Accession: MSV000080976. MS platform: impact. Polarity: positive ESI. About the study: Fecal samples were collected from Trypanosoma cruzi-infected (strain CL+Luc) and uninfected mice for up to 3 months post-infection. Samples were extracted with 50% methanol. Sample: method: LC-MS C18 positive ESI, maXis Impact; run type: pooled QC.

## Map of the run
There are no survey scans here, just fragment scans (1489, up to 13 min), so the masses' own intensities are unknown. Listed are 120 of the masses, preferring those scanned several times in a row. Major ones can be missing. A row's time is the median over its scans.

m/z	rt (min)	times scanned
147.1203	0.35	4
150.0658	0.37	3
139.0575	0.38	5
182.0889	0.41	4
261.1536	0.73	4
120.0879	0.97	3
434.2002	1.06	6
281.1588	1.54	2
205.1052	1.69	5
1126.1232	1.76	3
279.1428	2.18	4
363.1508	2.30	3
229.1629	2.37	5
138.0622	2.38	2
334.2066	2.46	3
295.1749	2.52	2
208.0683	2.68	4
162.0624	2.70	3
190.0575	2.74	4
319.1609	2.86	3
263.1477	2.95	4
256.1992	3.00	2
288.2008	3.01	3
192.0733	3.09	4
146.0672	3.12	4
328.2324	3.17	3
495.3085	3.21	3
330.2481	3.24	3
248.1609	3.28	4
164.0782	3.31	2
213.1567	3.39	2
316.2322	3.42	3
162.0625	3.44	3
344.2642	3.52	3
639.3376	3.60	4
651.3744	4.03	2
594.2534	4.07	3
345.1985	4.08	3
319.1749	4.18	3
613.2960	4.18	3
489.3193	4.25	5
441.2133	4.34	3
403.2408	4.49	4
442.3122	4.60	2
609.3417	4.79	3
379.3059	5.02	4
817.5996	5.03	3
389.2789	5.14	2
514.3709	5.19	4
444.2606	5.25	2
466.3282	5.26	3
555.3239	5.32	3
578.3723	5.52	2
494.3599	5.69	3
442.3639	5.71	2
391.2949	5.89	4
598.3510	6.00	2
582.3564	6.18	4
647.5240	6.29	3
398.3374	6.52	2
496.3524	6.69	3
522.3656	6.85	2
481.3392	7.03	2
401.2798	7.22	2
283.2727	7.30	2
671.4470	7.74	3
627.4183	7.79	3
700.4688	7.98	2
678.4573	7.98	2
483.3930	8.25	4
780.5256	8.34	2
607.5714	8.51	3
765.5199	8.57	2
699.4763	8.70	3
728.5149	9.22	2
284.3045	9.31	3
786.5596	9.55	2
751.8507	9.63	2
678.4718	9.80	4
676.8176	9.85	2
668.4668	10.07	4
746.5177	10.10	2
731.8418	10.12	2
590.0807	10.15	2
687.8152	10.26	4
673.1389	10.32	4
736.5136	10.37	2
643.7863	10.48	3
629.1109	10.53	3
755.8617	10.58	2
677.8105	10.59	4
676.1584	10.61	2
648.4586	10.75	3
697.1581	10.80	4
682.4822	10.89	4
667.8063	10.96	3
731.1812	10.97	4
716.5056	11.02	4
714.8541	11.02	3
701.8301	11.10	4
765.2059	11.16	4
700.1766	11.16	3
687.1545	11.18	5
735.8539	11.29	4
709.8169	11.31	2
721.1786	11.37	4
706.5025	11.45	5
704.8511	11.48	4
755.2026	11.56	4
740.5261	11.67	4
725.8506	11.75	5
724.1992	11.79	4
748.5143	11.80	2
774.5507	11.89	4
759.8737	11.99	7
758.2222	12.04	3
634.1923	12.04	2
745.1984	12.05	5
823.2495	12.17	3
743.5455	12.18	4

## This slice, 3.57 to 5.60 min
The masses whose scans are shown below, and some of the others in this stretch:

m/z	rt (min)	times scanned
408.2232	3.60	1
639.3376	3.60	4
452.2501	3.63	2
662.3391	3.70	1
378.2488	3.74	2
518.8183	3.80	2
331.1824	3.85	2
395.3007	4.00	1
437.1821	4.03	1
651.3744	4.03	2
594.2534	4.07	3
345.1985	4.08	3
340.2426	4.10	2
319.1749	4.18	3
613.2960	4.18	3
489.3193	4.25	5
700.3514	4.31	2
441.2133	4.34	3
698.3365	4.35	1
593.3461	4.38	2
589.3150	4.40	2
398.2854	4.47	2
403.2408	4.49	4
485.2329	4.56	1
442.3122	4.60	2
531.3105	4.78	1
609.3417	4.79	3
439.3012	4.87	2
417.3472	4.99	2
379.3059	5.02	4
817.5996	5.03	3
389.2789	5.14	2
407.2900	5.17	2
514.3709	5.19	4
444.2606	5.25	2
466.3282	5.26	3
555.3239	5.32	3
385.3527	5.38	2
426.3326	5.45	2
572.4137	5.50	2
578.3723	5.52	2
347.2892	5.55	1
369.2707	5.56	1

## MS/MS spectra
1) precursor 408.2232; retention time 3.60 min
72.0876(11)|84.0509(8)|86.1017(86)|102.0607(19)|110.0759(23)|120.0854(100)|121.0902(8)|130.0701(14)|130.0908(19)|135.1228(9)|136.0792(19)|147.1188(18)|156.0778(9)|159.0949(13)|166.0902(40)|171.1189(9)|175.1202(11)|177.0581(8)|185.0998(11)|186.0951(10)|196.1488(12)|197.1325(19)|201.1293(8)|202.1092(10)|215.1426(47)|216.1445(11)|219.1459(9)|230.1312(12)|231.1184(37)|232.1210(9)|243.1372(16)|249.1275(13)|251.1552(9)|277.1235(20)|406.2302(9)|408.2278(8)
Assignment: Small ions: 147.1188 C11H15+. No formula scored well. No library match.

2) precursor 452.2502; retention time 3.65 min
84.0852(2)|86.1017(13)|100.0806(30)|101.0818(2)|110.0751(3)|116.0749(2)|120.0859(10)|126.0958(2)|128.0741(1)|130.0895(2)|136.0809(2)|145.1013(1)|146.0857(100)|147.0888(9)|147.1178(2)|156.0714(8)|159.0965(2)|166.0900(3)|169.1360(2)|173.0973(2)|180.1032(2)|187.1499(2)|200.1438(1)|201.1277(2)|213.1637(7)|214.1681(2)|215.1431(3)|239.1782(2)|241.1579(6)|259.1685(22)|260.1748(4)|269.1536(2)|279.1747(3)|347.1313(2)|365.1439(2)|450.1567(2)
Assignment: Tentative composition C20H38NO10+. This spectrum alone may not be enough to confirm it. Much of the strong signal is not assigned to this ion.

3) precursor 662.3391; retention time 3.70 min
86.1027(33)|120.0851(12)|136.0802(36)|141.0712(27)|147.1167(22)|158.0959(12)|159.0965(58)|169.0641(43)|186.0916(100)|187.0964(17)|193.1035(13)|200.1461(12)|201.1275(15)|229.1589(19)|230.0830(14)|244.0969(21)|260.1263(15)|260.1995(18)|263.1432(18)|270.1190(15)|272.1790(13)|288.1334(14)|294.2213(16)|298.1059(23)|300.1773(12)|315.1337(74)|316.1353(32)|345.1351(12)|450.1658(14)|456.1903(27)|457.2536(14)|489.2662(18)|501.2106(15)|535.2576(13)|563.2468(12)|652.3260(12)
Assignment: Small ions: 141.0712 C11H9+. No formula scored well. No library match.

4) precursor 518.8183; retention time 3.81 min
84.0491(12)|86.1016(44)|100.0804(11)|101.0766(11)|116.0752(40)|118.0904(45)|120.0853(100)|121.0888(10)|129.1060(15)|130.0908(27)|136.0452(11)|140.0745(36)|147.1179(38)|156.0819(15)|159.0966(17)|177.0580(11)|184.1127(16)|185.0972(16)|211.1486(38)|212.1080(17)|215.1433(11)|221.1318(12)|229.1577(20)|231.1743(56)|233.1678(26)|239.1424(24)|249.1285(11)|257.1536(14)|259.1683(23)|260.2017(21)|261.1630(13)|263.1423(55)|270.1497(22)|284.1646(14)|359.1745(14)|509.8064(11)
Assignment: Small ions: 156.0819 C11H10N+, 147.1179 C11H15+. No formula scored well. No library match.

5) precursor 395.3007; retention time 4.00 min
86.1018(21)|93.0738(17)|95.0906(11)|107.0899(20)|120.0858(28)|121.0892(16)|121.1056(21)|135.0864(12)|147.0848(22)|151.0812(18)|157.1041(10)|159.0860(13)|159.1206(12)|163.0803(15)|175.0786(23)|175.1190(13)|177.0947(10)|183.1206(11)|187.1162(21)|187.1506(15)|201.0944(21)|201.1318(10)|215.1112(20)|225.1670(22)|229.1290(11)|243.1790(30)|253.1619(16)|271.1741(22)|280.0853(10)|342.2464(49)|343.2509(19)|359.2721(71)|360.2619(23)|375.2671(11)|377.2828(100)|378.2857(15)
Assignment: Neutral losses: H2O + NH3 to 360.2619. No formula scored well. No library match.

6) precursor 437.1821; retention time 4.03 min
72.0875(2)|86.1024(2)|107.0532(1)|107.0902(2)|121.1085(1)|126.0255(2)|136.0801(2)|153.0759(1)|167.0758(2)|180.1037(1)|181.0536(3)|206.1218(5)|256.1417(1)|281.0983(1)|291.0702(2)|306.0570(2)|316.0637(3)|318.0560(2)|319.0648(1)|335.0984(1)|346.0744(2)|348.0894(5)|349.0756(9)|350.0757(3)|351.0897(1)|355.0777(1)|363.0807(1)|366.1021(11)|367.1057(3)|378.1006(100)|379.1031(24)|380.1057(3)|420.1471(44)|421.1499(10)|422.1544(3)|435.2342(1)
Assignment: Candidate ion formulas, none certain: C23H25N4O5+ 0.15. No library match.

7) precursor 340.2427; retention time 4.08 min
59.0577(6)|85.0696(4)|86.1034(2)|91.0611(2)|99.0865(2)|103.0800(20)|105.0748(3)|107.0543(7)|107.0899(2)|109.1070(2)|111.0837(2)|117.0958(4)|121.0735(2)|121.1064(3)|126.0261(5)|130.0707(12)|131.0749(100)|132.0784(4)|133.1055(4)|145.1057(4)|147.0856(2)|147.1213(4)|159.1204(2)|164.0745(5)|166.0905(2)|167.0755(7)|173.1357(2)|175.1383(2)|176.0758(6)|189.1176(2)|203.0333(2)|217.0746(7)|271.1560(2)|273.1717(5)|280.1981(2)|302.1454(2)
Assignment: Candidate ion formulas, none certain: C18H34N3OS+ 0.10. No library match.

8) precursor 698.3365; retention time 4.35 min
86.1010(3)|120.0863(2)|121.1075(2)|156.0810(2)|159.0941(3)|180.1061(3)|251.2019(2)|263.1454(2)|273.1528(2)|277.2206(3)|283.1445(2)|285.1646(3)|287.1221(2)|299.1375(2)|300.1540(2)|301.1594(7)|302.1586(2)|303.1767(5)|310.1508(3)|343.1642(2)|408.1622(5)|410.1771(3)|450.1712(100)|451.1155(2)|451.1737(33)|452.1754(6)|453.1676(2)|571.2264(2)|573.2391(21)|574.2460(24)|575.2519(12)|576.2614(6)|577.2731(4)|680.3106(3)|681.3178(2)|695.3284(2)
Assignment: Candidate ion formulas, none certain: C34H53NO12P+ 0.11. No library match.

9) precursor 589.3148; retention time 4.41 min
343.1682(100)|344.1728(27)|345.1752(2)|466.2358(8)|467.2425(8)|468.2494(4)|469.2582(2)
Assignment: Candidate ion formulas, none certain: C29H50O10P+ 0.21. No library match.

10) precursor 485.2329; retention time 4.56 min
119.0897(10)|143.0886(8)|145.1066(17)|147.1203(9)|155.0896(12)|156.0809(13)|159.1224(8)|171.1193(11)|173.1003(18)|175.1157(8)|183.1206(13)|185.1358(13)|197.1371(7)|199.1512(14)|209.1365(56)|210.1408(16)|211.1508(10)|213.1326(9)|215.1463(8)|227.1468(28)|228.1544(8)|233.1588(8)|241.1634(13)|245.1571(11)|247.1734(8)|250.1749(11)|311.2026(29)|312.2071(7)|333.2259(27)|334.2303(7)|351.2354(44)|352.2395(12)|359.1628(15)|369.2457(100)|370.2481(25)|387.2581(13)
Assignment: Tentative composition C24H38O8P+.

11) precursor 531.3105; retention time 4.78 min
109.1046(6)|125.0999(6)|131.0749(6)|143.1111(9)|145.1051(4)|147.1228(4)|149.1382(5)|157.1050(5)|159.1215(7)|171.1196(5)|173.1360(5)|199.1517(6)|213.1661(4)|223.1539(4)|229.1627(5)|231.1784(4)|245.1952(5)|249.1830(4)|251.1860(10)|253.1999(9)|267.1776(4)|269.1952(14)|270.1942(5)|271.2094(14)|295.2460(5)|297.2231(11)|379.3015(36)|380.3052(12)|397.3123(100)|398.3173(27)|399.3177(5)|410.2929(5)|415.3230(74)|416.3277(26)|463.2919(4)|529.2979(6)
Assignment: Tentative composition C27H48O8P+. This scan alone may not settle the call.

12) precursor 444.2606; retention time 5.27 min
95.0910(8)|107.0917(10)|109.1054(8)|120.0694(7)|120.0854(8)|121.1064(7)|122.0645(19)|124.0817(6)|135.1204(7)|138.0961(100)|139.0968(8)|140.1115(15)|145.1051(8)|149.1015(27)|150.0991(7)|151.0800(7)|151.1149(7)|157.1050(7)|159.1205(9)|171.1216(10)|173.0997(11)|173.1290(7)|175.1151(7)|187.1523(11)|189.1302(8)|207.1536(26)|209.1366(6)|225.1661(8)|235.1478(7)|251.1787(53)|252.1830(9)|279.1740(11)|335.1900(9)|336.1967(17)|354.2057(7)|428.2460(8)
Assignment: No formula scored well. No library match.

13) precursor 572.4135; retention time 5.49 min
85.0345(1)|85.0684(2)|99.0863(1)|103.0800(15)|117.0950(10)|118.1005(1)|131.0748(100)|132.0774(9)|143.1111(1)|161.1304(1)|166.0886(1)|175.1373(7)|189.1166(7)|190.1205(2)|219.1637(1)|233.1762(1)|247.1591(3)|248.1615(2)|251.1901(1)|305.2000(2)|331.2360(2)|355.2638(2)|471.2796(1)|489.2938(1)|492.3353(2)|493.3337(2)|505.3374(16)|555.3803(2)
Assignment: Tentative composition C31H58NO8+. This spectrum alone may not be enough to confirm it.

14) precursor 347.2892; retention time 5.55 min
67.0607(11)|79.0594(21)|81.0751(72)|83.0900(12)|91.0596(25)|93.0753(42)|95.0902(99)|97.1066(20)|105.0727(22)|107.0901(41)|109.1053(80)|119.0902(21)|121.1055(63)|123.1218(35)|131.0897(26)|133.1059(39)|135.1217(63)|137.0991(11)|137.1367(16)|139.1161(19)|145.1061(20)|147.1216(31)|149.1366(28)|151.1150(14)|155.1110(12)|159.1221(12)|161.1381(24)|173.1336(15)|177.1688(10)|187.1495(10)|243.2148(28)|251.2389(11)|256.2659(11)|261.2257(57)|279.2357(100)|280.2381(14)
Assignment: No formula scored well. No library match.

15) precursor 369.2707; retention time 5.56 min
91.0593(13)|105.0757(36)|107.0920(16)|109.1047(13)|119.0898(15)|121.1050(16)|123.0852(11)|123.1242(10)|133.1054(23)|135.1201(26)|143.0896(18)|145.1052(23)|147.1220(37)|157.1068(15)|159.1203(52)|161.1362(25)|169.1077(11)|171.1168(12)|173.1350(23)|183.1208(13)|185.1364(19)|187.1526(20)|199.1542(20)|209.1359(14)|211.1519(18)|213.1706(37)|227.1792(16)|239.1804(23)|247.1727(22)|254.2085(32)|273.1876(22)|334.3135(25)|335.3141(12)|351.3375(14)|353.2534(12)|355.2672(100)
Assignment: Candidate ion formulas, none certain: C19H37N4OS+ 0.11. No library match.

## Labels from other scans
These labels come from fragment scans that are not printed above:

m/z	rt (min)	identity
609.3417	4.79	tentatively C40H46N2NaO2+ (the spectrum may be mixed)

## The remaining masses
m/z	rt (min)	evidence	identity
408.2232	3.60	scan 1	unassigned
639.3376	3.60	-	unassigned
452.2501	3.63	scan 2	tentatively C20H38NO10+ (the spectrum may be mixed)
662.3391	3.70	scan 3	unassigned
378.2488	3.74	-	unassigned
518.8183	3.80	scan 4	unassigned
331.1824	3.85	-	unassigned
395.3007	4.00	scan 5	unassigned
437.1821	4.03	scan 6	unassigned
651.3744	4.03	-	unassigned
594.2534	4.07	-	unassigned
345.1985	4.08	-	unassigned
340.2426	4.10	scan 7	unassigned
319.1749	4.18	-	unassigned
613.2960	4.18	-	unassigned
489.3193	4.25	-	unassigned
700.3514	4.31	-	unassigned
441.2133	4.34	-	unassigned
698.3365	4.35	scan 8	unassigned
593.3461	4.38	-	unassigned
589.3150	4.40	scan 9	unassigned
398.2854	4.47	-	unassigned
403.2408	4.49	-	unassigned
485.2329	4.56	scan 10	tentatively C24H38O8P+
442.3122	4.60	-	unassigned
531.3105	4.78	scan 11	tentatively C27H48O8P+
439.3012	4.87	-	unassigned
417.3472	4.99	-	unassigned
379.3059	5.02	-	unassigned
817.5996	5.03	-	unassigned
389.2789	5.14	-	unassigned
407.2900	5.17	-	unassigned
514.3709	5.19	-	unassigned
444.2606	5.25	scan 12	unassigned
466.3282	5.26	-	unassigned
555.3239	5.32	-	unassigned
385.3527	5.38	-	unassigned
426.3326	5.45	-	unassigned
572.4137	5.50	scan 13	tentatively C31H58NO8+
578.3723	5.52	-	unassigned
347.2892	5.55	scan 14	unassigned
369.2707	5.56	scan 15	unassigned